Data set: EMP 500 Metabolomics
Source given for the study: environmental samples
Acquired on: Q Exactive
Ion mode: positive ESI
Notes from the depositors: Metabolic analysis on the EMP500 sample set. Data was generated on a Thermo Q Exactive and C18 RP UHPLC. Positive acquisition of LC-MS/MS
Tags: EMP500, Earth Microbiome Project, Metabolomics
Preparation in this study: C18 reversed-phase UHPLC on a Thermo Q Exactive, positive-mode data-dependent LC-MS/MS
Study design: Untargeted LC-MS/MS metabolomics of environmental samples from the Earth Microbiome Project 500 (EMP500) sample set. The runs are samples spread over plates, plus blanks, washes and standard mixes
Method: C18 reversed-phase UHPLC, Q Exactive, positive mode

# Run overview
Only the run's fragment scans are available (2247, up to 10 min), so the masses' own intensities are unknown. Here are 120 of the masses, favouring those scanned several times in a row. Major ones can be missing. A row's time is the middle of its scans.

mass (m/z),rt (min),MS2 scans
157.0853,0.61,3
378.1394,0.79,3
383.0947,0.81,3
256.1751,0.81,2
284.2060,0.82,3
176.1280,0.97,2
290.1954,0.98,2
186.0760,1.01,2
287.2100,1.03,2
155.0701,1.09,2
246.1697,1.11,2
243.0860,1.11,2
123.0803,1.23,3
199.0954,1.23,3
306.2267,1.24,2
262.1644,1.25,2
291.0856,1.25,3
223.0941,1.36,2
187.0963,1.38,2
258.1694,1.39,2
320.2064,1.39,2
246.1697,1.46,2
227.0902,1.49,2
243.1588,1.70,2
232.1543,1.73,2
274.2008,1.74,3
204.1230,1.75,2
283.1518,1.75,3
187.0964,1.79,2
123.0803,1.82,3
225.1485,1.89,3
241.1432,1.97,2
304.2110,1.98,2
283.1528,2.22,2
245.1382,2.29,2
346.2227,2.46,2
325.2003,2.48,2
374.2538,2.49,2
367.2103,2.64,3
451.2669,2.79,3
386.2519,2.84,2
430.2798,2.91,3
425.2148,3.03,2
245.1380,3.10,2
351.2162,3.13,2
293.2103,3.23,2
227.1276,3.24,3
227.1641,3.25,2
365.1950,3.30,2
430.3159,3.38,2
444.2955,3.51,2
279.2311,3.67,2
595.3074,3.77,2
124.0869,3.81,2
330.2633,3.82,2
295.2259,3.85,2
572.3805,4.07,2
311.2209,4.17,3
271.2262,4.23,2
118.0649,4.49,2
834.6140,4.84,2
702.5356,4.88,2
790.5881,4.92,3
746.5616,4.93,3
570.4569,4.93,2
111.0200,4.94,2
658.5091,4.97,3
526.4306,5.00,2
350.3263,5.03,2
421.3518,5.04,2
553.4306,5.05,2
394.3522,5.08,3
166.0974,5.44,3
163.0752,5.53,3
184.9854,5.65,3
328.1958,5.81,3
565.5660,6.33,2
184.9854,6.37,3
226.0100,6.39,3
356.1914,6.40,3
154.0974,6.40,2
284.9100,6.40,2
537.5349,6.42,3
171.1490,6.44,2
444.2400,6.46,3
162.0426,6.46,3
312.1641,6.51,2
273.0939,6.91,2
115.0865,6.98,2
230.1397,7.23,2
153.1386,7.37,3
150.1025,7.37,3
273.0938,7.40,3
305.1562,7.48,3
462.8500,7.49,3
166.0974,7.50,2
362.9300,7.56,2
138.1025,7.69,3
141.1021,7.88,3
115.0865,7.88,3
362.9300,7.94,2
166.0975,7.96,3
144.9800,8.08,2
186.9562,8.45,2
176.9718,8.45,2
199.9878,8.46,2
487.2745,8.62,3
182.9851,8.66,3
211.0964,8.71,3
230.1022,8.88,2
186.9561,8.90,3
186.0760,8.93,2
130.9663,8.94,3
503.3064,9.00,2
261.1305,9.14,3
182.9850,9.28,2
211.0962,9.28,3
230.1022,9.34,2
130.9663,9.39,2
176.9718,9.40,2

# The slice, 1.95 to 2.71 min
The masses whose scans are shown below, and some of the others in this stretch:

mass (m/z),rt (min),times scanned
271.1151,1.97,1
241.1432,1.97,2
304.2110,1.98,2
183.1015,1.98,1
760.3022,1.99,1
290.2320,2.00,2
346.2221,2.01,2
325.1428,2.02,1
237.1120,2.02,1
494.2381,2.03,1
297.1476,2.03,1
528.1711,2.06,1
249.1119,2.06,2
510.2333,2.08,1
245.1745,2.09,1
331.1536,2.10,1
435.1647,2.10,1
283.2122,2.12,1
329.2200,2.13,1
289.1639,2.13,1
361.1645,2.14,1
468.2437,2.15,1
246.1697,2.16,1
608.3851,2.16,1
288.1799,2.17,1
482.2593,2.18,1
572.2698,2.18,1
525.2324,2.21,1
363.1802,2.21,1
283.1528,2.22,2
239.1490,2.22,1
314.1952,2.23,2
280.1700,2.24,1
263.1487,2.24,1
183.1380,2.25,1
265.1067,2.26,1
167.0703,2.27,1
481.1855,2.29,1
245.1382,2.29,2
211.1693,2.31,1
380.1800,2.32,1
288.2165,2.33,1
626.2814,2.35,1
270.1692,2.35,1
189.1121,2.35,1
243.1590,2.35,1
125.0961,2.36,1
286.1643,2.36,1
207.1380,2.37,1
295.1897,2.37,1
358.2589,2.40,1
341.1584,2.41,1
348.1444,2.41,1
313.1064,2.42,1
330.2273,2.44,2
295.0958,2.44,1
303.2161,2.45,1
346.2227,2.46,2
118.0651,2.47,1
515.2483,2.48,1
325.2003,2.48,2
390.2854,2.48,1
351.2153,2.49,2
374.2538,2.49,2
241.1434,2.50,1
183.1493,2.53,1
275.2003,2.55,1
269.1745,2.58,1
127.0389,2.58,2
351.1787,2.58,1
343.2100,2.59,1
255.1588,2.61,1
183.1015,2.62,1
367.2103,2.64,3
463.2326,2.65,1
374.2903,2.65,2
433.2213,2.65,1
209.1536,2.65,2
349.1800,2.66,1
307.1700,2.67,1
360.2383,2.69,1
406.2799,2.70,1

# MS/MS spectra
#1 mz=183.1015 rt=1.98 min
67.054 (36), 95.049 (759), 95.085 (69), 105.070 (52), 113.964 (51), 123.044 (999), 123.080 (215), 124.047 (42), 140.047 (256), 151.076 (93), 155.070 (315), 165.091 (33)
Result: Level 3: related to the [M+H]+ ion of Hydroxytyrosol, OCCc1ccc(O)c(O)c1, with +C2H4 (+28.0313 Da). Ion C10H15O3+, neutral C10H14O3. The link is tentative.
Annotated peaks: 67.054 C5H7+; 95.049 C6H7O+ loss of C4H8O2; 95.085 C7H11+ loss of C3H4O3; 123.044 C7H7O2+ loss of C3H8O; 123.080 C8H11O+ loss of C2H4O2; 140.047 C7H8O3+•; 151.076 C9H11O2+ loss of CH4O; 155.070 C8H11O3+ loss of C2H4

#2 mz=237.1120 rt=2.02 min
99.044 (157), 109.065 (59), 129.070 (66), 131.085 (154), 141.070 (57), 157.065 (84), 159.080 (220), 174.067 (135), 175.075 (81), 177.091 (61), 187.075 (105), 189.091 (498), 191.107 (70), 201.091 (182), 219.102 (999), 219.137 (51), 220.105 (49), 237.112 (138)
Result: The ion is C13H17O4+.
Annotated peaks: 99.044 C5H7O2+; 109.065 C7H9O+; 129.070 C10H9+; 131.085 C10H11+; 141.070 C11H9+; 157.065 C11H9O+; 159.080 C11H11O+ loss of C2H6O3; 174.067 C11H10O2+•; 175.075 C11H11O2+ loss of C2H6O2; 177.091 C11H13O2+ loss of C2H4O2; 187.075 C12H11O2+; 189.091 C12H13O2+ loss of CH4O2; 191.107 C12H15O2+ loss of CH2O2; 201.091 C13H13O2+ loss of 2 H2O; 219.102 C13H15O3+ loss of H2O; 237.112 C13H17O4+ (precursor)

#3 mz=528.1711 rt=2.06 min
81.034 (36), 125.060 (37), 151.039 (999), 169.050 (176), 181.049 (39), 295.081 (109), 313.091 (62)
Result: C23H30NO13+; most likely C23H26O13 as [M+NH4]+. No structure assigned. Class: Tannins.
Annotated peaks: 151.039 C8H7O3+; 169.050 C8H9O4+; 295.081 C14H15O7+; 313.091 C14H17O8+

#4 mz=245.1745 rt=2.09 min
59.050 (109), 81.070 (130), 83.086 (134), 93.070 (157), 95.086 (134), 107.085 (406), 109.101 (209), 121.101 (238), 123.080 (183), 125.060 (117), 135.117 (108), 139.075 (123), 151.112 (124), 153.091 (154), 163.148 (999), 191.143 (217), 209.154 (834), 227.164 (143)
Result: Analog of 12-Hydroxy lauric acid (O=C(O)CCCCCCCCCCCO); mass difference +27.9949, +CO. So [M+H]+ of C13H24O4. The scaffold is a hypothesis.
Annotated peaks: 59.050 C3H7O+; 81.070 C6H9+; 83.086 C6H11+; 93.070 C7H9+; 95.086 C7H11+; 107.085 C8H11+; 109.101 C8H13+; 121.101 C9H13+; 123.080 C8H11O+; 125.060 C7H9O2+; 135.117 C10H15+; 151.112 C10H15O+; 163.148 C12H19+; 191.143 C13H19O+ loss of 3 H2O; 209.154 C13H21O2+ loss of 2 H2O; 227.164 C13H23O3+ loss of H2O

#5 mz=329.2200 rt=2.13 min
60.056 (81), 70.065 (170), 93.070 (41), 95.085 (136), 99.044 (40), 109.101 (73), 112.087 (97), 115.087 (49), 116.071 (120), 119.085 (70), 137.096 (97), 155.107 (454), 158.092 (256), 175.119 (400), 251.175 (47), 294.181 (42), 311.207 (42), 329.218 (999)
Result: Level 3: related to the [M+H]+ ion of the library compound, CCCC=CC(=O)NC(CCCNC(=N)N)C(=O)O, with +C3H6O (+58.0419 Da). Likely C15H28N4O4, observed as [M+H]+. The formula is firmer than the structure.
Annotated peaks: 70.065 C4H8N+; 112.087 C5H10N3+; 115.087 C5H11N2O+; 116.071 C5H10NO2+; 137.096 C9H13O+; 155.107 C9H15O2+; 158.092 C6H12N3O2+; 175.119 C6H15N4O2+; 251.175 C14H23N2O2+ loss of CH6N2O2; 311.207 C15H27N4O3+ loss of H2O; 329.218 C15H29N4O4+ (precursor)

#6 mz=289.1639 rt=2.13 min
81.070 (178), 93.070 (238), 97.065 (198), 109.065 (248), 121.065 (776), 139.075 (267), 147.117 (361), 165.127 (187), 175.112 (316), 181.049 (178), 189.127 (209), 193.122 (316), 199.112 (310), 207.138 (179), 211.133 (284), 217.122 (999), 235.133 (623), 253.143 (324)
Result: C14H25O6+; most likely C14H24O6 as [M+H]+. No structure assigned.
Possible structures for C14H24O6 [M+H]+ (probability): 3,10-dihydroxy-4,9-dimethyldodec-6-enedioic acid, CC(CC=CCC(C)C(O)CC(=O)O)C(O)CC(=O)O, p=30%; something else, p=70%
Annotated peaks: 81.070 C6H9+; 93.070 C7H9+; 97.065 C6H9O+; 109.065 C7H9O+; 121.065 C8H9O+; 139.075 C8H11O2+; 147.117 C11H15+; 165.127 C11H17O+; 175.112 C12H15O+; 189.127 C13H17O+; 193.122 C12H17O2+; 199.112 C14H15O+; 207.138 C13H19O2+; 211.133 C12H19O3+ loss of C2H6O3; 217.122 C14H17O2+; 235.133 C14H19O3+ loss of 3 H2O; 253.143 C14H21O4+ loss of 2 H2O

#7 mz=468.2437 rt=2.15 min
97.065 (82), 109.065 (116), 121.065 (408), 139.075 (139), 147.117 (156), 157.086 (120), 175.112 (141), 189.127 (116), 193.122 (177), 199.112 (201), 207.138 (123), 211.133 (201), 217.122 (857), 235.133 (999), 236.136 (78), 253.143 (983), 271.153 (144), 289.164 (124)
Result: C20H38NO11+; most likely C20H34O11 as [M+NH4]+. No structure assigned.
Annotated peaks: 97.065 C6H9O+; 109.065 C7H9O+; 121.065 C8H9O+; 139.075 C8H11O2+; 147.117 C11H15+; 157.086 C8H13O3+; 175.112 C12H15O+; 189.127 C13H17O+; 193.122 C12H17O2+; 199.112 C14H15O+; 207.138 C13H19O2+; 211.133 C12H19O3+; 217.122 C14H17O2+; 235.133 C14H19O3+; 253.143 C14H21O4+; 271.153 C14H23O5+; 289.164 C14H25O6+

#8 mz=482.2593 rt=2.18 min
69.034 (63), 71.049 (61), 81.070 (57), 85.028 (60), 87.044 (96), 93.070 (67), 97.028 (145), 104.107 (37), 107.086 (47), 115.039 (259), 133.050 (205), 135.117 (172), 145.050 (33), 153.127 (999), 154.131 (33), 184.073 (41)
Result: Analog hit: a known compound | CC(O)C=CC1C(C)CC(OC2OC(COC3OCC(O)(CO)C3O)C(O)C(O)C2O)CC1(C)C | [M+NH4]+ | delta -42.0470 | -C3H6. Ion C21H40NO11+, neutral C21H36O11. Treat the relationship as a lead only.
Annotated peaks: 69.034 C4H5O+; 81.070 C6H9+; 85.028 C4H5O2+; 87.044 C4H7O2+; 93.070 C7H9+; 97.028 C5H5O2+; 107.086 C8H11+; 115.039 C5H7O3+; 133.050 C5H9O4+; 135.117 C10H15+; 145.050 C6H9O4+; 153.127 C10H17O+

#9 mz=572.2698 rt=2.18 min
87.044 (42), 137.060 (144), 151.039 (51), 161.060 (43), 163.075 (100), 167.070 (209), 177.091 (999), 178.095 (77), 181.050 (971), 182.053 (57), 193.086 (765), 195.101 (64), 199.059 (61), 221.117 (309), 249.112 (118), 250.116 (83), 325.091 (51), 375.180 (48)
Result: C27H42NO12+; most likely C27H38O12 as [M+NH4]+. No structure assigned.
Annotated peaks: 87.044 C4H7O2+; 137.060 C8H9O2+; 151.039 C8H7O3+; 161.060 C10H9O2+; 163.075 C10H11O2+; 167.070 C9H11O3+; 177.091 C11H13O2+; 181.050 C9H9O4+; 193.086 C11H13O3+; 195.101 C11H15O3+; 199.059 C9H11O5+; 221.117 C13H17O3+; 249.112 C14H17O4+; 325.091 C15H17O8+; 375.180 C21H27O6+

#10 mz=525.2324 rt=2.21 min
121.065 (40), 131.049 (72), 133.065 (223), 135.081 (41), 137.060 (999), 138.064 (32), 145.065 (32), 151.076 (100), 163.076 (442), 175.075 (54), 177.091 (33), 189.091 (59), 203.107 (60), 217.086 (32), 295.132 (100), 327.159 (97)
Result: Tentatively Secoisolariciresinol monoglucoside, COc1cc(CC(CO)C(COC2OC(CO)C(O)C(O)C2O)Cc2ccc(O)c(OC)c2)ccc1O or a related isomer (C26H36O11, [M+H]+). Class: Lignan glycosides.
Possible structures for C26H36O11 [M+H]+ (probability): Secoisolariciresinol monoglucoside, COc1cc(CC(CO)C(COC2OC(CO)C(O)C(O)C2O)Cc2ccc(O)c(OC)c2)ccc1O, p=27%; something else, p=73%
Annotated peaks: 121.065 C8H9O+; 131.049 C9H7O+; 133.065 C9H9O+; 135.081 C9H11O+; 137.060 C8H9O2+; 151.076 C9H11O2+; 163.076 C10H11O2+; 175.075 C11H11O2+; 189.091 C12H13O2+; 203.107 C13H15O2+; 327.159 C20H23O4+

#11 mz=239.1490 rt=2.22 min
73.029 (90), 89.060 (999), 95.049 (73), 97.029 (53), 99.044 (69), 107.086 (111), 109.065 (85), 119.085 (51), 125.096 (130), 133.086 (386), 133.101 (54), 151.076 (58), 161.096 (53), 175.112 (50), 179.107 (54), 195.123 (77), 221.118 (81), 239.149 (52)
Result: Likely pentaethylene glycol, OCCOCCOCCOCCOCCO (C10H22O6, [M+H]+).
Possible structures for C10H22O6 [M+H]+ (probability): pentaethylene glycol, OCCOCCOCCOCCOCCO, p=75%; something else, p=25%
Annotated peaks: 73.029 C3H5O2+; 89.060 C4H9O2+ (piece *CCOCCO); 95.049 C6H7O+; 97.029 C5H5O2+; 99.044 C5H7O2+; 107.086 C8H11+; 109.065 C7H9O+; 119.085 C9H11+; 125.096 C8H13O+; 133.086 C6H13O3+ (piece *CCOCCOCCO); 151.076 C9H11O2+; 195.123 C8H19O5+ loss of C2H4O; 239.149 C10H23O6+ (precursor)

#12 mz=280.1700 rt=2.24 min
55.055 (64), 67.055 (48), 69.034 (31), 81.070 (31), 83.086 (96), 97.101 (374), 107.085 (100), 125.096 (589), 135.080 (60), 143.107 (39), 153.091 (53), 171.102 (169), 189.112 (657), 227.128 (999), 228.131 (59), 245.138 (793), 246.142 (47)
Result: Fragments with one fitting formula: 135.080 C9H11O+, 107.085 C8H11+, 97.101 C7H13+, 83.086 C6H11+, 55.055 C4H7+.

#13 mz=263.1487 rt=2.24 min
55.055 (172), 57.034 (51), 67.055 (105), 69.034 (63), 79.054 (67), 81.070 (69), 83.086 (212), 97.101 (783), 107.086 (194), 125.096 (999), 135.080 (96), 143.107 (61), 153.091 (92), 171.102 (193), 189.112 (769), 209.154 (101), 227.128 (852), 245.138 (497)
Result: Probably MG 9:1;O2, C12H22O6, as [M+H]+.
Annotated peaks: 55.055 C4H7+; 57.034 C3H5O+; 67.055 C5H7+; 69.034 C4H5O+; 79.054 C6H7+; 81.070 C6H9+; 83.086 C6H11+; 97.101 C7H13+; 107.086 C8H11+; 125.096 C8H13O+; 135.080 C9H11O+; 143.107 C8H15O2+; 153.091 C9H13O2+; 171.102 C9H15O3+ loss of C3H8O3; 189.112 C9H17O4+ loss of C3H6O2; 227.128 C12H19O4+ loss of 2 H2O; 245.138 C12H21O5+ loss of H2O

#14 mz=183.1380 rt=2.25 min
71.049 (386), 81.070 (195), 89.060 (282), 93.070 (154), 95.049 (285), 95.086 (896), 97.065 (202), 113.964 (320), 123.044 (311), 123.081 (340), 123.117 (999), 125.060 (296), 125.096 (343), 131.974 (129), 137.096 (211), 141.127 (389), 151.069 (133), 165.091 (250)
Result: C11H19O2+; most likely C11H18O2 as [M+H]+. No structure assigned.
Possible structures for C11H18O2 [M+H]+ (probability): 6-(3-hexenyl)tetrahydro-2H-pyran-2-one, CCC=CCCC1CCCC(=O)O1, p=11%; something else, p=89%
Annotated peaks: 71.049 C4H7O+; 81.070 C6H9+; 93.070 C7H9+ loss of C4H10O2; 95.049 C6H7O+ loss of C5H12O; 95.086 C7H11+ loss of C4H8O2; 97.065 C6H9O+ loss of C5H10O; 123.081 C8H11O+ loss of C3H8O; 123.117 C9H15+ loss of C2H4O2; 125.060 C7H9O2+ loss of C4H10; 125.096 C8H13O+ loss of C3H6O; 137.096 C9H13O+ loss of C2H6O; 141.127 C9H17O+ loss of C2H2O

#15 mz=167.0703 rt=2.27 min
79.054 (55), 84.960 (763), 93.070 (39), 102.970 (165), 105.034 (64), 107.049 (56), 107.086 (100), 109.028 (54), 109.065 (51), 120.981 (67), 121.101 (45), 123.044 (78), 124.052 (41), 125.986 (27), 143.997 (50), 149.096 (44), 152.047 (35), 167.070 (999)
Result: The ion is C9H11O3+.

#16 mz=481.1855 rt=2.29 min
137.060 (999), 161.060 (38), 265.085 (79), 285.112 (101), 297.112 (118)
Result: C27H29O8+; most likely C27H28O8 as [M+H]+. No structure assigned.
Annotated peaks: 137.060 C8H9O2+; 265.085 C17H13O3+; 285.112 C17H17O4+; 297.112 C18H17O4+

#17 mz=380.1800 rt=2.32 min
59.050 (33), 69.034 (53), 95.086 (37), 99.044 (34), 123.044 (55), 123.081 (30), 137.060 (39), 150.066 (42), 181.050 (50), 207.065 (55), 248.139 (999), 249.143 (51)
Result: Fragments with one fitting formula: 123.044 C7H7O2+, 69.034 C4H5O+.

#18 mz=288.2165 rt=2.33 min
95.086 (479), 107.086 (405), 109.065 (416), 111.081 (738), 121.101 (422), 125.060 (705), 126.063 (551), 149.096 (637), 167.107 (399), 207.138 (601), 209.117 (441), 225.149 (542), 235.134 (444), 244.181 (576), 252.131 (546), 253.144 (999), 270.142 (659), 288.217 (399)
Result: Best ion formula, uncertain: C15H30NO4+. This scan alone may not settle the call.
Annotated peaks: 95.086 C7H11+; 107.086 C8H11+; 109.065 C7H9O+; 111.081 C7H11O+; 121.101 C9H13+; 125.060 C7H9O2+; 149.096 C10H13O+; 207.138 C13H19O2+; 225.149 C13H21O3+; 288.217 C15H30NO4+ (precursor)

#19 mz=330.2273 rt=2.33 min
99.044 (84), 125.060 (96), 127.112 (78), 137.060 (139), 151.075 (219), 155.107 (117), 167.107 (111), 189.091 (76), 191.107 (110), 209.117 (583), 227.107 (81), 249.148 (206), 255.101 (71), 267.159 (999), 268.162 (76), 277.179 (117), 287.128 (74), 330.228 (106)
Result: C17H32NO5+; most likely C17H28O5 as [M+NH4]+. No structure assigned.
Possible structures for C17H28O5 [M+NH4]+ (probability): Arteether, CCOC1OC2OC3(C)CCC4C(C)CCC(C1C)C24OO3, p=22%; something else, p=78%
Annotated peaks: 99.044 C5H7O2+; 125.060 C7H9O2+; 127.112 C8H15O+; 137.060 C8H9O2+; 151.075 C9H11O2+; 155.107 C9H15O2+; 167.107 C10H15O2+; 249.148 C15H21O3+; 267.159 C15H23O4+; 277.179 C17H25O3+ loss of 2 H2O + NH3; 330.228 C17H32NO5+ (precursor)

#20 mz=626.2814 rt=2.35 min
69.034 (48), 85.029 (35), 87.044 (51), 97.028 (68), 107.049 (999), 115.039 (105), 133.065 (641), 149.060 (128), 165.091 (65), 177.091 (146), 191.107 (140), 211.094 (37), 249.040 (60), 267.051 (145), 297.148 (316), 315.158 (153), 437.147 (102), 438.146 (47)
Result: C30H44NO13+; most likely C30H40O13 as [M+NH4]+. No structure assigned. Class: Diarylheptanoids.
Possible structures for C30H40O13 [M+NH4]+ (probability): O=C(CCc1ccc(O)cc1)CC(CCc1ccc(O)cc1)OC1OC(CO)C(O)C(O)C1OC1OCC(O)(CO)C1O, p=5%; O=C(CCc1ccc(O)cc1)CC(CCc1ccc(O)cc1)OC1OC(COC2OC(CO)C(O)C2O)C(O)C(O)C1O, p=4%; O=C(CCc1ccc(O)cc1)CC(CCc1ccc(O)cc1)OC1OC(COC2OCC(O)(CO)C2O)C(O)C(O)C1O, p=4%; O=C(CCc1ccc(O)cc1)CC(CCc1ccc(O)cc1)OC1OCC(O)C(OC2OC(CO)C(O)C(O)C2O)C1O, p=3%; something else, p=84%
Annotated peaks: 69.034 C4H5O+; 87.044 C4H7O2+; 97.028 C5H5O2+; 107.049 C7H7O+; 115.039 C5H7O3+; 133.065 C9H9O+; 149.060 C9H9O2+; 165.091 C10H13O2+; 177.091 C11H13O2+; 191.107 C12H15O2+; 249.040 C12H9O6+; 267.051 C15H9NO4+•; 297.148 C19H21O3+; 315.158 C19H23O4+

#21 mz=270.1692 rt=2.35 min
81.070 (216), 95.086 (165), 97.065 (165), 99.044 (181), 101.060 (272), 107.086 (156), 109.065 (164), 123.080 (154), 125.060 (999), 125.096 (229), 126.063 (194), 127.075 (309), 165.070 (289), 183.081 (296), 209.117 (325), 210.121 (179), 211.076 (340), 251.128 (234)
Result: C14H24NO4+; most likely C14H20O4 as [M+NH4]+. No structure assigned. This scan alone may not settle the call.
Annotated peaks: 81.070 C6H9+; 95.086 C7H11+; 97.065 C6H9O+; 99.044 C5H7O2+; 101.060 C5H9O2+; 107.086 C8H11+; 109.065 C7H9O+; 123.080 C8H11O+; 125.060 C7H9O2+; 125.096 C8H13O+; 127.075 C7H11O2+; 209.117 C12H17O3+ loss of C2H7NO

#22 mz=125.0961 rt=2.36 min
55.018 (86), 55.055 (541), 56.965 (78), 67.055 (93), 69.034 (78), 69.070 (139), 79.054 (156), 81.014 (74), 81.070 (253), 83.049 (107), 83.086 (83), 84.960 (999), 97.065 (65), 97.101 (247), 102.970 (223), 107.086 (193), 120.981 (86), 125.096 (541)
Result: The ion is C8H13O+.
Annotated peaks: 55.018 C3H3O+ loss of C5H10; 55.055 C4H7+ loss of C4H6O; 67.055 C5H7+ loss of C3H6O; 69.034 C4H5O+ loss of C4H8; 69.070 C5H9+ loss of C3H4O; 79.054 C6H7+ loss of C2H6O; 81.070 C6H9+ loss of C2H4O; 83.049 C5H7O+ loss of C3H6; 83.086 C6H11+ loss of C2H2O; 97.065 C6H9O+ loss of C2H4; 97.101 C7H13+ loss of CO; 107.086 C8H11+ loss of H2O; 125.096 C8H13O+ (precursor)

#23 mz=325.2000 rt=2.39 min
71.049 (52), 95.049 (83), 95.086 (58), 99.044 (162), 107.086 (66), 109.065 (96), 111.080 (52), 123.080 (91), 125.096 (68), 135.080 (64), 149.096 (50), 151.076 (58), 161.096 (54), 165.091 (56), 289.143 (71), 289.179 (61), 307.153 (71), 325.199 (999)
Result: Neutral losses: 2 H2O to 289.179. Ranked ion formulas (unconfirmed): C18H29O5+, score 0.84. If C18H29O5+: fragments: 289.179 C18H25O3+, 165.091 C10H13O2+, 161.096 C11H13O+, 151.076 C9H11O2+, 149.096 C10H13O+, 135.080 C9H11O+, 125.096 C8H13O+, 123.080 C8H11O+, 111.080 C7H11O+, 109.065 C7H9O+, 107.086 C8H11+, 99.044 C5H7O2+, 95.086 C7H11+, 95.049 C6H7O+, 71.049 C4H7O+. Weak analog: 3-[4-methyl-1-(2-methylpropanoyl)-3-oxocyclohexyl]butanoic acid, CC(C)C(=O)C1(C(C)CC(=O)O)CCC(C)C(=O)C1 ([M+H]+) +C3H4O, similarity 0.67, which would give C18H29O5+.

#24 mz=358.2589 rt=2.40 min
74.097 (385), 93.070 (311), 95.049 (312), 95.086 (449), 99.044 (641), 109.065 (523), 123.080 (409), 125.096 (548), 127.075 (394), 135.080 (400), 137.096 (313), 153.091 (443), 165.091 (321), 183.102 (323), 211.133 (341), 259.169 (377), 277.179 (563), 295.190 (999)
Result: Best ion formula, uncertain: C19H36NO5+. This scan alone may not settle the call.
Annotated peaks: 93.070 C7H9+; 95.049 C6H7O+; 95.086 C7H11+; 99.044 C5H7O2+; 109.065 C7H9O+; 123.080 C8H11O+; 125.096 C8H13O+; 127.075 C7H11O2+; 135.080 C9H11O+; 137.096 C9H13O+; 153.091 C9H13O2+; 165.091 C10H13O2+; 183.102 C10H15O3+; 211.133 C12H19O3+; 259.169 C17H23O2+; 277.179 C17H25O3+; 295.190 C17H27O4+

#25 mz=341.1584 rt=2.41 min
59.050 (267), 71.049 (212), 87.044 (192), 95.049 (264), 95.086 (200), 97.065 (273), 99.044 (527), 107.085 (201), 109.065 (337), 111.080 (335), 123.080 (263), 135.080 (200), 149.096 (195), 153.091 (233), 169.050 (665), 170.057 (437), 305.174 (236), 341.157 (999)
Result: Fragments with one fitting formula: 135.080 C9H11O+, 123.080 C8H11O+, 111.080 C7H11O+, 109.065 C7H9O+, 107.085 C8H11+, 99.044 C5H7O2+, 97.065 C6H9O+, 95.086 C7H11+, 95.049 C6H7O+, 87.044 C4H7O2+, 71.049 C4H7O+, 59.050 C3H7O+. Ranked ion formulas (unconfirmed): C17H25O7+, score 0.46.

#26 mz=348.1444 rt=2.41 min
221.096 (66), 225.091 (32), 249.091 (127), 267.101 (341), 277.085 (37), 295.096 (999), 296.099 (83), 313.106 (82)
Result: The ion is C18H22NO6+.
Annotated peaks: 221.096 C16H13O+; 249.091 C17H13O2+; 267.101 C17H15O3+; 295.096 C18H15O4+ loss of 2 H2O + NH3; 313.106 C18H17O5+ loss of H2O + NH3

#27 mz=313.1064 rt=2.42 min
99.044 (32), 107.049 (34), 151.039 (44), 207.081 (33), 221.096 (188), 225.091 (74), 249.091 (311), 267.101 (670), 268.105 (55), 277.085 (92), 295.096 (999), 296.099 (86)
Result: C18H17O5+; most likely C18H16O5 as [M+H]+. No structure assigned.
Annotated peaks: 151.039 C8H7O3+; 221.096 C16H13O+ loss of C2H4O4; 225.091 C15H13O2+ loss of C3H4O3; 249.091 C17H13O2+ loss of CH2O2 + H2O; 267.101 C17H15O3+ loss of CH2O2; 277.085 C18H13O3+ loss of 2 H2O; 295.096 C18H15O4+ loss of H2O

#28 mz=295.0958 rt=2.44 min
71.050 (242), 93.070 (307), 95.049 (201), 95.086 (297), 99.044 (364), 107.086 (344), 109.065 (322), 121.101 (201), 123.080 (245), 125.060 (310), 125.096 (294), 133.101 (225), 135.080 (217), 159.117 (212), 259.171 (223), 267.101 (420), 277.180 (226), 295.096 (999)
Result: Best ion formula, uncertain: C18H15O4+.

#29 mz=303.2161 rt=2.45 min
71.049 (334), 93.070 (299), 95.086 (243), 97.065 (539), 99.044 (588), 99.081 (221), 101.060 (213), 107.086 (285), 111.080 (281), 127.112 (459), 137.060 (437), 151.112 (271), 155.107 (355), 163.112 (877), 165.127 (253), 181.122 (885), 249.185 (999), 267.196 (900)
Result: C16H31O5+; most likely C16H30O5 as [M+H]+. No structure assigned.
Annotated peaks: 71.049 C4H7O+; 93.070 C7H9+; 95.086 C7H11+; 97.065 C6H9O+; 99.044 C5H7O2+; 99.081 C6H11O+; 101.060 C5H9O2+; 107.086 C8H11+; 111.080 C7H11O+; 127.112 C8H15O+; 137.060 C8H9O2+; 151.112 C10H15O+; 155.107 C9H15O2+; 163.112 C11H15O+; 165.127 C11H17O+; 249.185 C16H25O2+ loss of 3 H2O; 267.196 C16H27O3+ loss of 2 H2O

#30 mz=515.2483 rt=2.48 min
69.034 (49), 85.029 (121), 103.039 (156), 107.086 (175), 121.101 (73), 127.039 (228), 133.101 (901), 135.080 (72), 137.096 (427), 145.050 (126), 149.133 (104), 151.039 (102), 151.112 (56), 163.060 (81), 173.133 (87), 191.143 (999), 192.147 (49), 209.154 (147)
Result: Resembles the [M+H]+ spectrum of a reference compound (CC1=C(C=CC(C)OC2OC(CO)C(O)C(O)C2OC2OCC(O)(CO)C2O)C(C)(C)CC(=O)C1, m/z 503.2487); the precursor differs by +C. That gives C25H38O11 ([M+H]+). The scaffold is a hypothesis.
Annotated peaks: 85.029 C4H5O2+; 107.086 C8H11+; 121.101 C9H13+; 133.101 C10H13+; 135.080 C9H11O+; 137.096 C9H13O+; 145.050 C6H9O4+; 149.133 C11H17+; 151.112 C10H15O+; 173.133 C13H17+; 191.143 C13H19O+; 209.154 C13H21O2+

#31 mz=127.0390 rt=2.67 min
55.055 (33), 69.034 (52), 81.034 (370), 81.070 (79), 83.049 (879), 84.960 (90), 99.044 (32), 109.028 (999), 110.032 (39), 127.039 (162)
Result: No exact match. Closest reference: 3-hydroxybenzoic acid, O=C(O)c1cccc(O)c1 ([M+H]+ 139.0390), shifted by -12.0000 (-C). Ion C6H7O3+, neutral C6H6O3. The formula is firmer than the structure.
Annotated peaks: 55.055 C4H7+ loss of C2O3; 81.034 C5H5O+ loss of CH2O2; 83.049 C5H7O+ loss of CO2; 99.044 C5H7O2+ loss of CO; 109.028 C6H5O2+ loss of H2O; 127.039 C6H7O3+ (precursor)

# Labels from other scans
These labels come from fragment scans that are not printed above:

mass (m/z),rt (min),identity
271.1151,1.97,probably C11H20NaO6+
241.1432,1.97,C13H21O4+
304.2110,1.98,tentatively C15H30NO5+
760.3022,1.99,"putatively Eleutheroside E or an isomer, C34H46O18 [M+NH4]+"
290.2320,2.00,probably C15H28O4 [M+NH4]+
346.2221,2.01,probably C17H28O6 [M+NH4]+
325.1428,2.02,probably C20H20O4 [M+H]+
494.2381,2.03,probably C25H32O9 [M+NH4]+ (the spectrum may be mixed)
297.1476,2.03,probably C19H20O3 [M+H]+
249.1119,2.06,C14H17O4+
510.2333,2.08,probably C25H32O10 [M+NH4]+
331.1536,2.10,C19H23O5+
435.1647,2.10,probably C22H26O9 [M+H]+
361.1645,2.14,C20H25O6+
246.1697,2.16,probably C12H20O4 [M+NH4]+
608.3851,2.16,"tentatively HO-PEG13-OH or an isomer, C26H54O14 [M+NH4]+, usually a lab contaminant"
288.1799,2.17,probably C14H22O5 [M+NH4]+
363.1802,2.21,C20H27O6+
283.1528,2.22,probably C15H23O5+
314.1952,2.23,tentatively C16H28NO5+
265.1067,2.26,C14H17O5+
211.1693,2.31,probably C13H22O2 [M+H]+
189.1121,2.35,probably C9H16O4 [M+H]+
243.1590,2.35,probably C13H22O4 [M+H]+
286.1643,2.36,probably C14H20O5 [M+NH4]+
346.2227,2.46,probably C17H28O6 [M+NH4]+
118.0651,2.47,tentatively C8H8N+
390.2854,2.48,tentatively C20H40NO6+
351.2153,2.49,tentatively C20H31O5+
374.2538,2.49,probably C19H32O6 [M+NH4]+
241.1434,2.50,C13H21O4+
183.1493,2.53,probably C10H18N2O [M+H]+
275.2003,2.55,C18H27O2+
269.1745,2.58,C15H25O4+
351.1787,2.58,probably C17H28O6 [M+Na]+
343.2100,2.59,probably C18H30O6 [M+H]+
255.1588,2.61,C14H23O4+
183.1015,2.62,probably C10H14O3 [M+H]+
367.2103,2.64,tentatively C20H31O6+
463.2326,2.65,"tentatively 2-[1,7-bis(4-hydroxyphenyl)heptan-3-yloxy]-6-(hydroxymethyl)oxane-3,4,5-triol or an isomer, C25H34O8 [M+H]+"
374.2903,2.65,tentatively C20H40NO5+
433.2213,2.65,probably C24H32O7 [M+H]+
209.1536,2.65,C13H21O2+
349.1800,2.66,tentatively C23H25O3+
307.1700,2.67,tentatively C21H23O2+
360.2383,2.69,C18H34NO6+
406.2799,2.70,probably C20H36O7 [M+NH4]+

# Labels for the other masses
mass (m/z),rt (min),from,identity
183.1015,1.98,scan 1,probably C10H14O3 [M+H]+
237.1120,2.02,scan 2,C13H17O4+
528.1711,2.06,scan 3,probably C23H26O13 [M+NH4]+
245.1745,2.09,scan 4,probably C13H24O4 [M+H]+
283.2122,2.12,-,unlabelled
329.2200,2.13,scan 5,probably C15H28N4O4 [M+H]+
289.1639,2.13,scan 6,probably C14H24O6 [M+H]+
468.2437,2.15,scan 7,probably C20H34O11 [M+NH4]+
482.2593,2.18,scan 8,probably C21H36O11 [M+NH4]+
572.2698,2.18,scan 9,probably C27H38O12 [M+NH4]+
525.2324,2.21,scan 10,"tentatively Secoisolariciresinol monoglucoside or an isomer, C26H36O11 [M+H]+"
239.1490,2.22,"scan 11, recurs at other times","likely pentaethylene glycol, C10H22O6 [M+H]+, usually a lab contaminant (perhaps background, or a peak's tail)"
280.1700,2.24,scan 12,unlabelled
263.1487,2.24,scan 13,"likely MG 9:1;O2, C12H22O6 [M+H]+"
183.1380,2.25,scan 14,probably C11H18O2 [M+H]+
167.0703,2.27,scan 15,probably C9H11O3+
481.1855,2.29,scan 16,probably C27H28O8 [M+H]+
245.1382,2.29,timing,probably [M+H-H2O]+ of the molecule that gives 263.1487 (likely MG 9:1;O2)
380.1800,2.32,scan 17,unlabelled
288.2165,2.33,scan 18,tentatively C15H30NO4+
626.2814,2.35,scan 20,probably C30H40O13 [M+NH4]+
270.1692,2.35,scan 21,probably C14H20O4 [M+NH4]+
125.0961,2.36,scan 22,C8H13O+
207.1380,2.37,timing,probably [M+H-2H2O]+ of the molecule that gives 243.1590 (C13H22O4)
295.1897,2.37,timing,probably [M+H-H2O]+ of the molecule that gives 330.2273 (C17H28O5)
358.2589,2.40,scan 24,tentatively C19H36NO5+
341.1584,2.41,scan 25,unlabelled
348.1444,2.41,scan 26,C18H22NO6+
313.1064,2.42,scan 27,probably C18H16O5 [M+H]+
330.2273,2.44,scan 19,probably C17H28O5 [M+NH4]+
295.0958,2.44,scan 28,tentatively C18H15O4+
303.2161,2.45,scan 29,probably C16H30O5 [M+H]+
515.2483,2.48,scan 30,probably C25H38O11 [M+H]+
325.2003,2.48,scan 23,unlabelled
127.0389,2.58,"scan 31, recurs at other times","probably C6H6O3 [M+H]+ (perhaps background, or a peak's tail)"

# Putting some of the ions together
- At 2.24 min, 2 masses probably come from one molecule, likely MG 9:1;O2 (C12H22O6): 263.1487 [M+H]+ and 245.1382 [M+H-H2O]+.
- At 2.35 min, 2 masses probably come from one molecule, C13H22O4: 243.1590 [M+H]+ and 207.1380 [M+H-2H2O]+.
- At 2.44 min, 2 masses probably come from one molecule, C17H28O5: 330.2273 [M+NH4]+ and 295.1897 [M+H-H2O]+.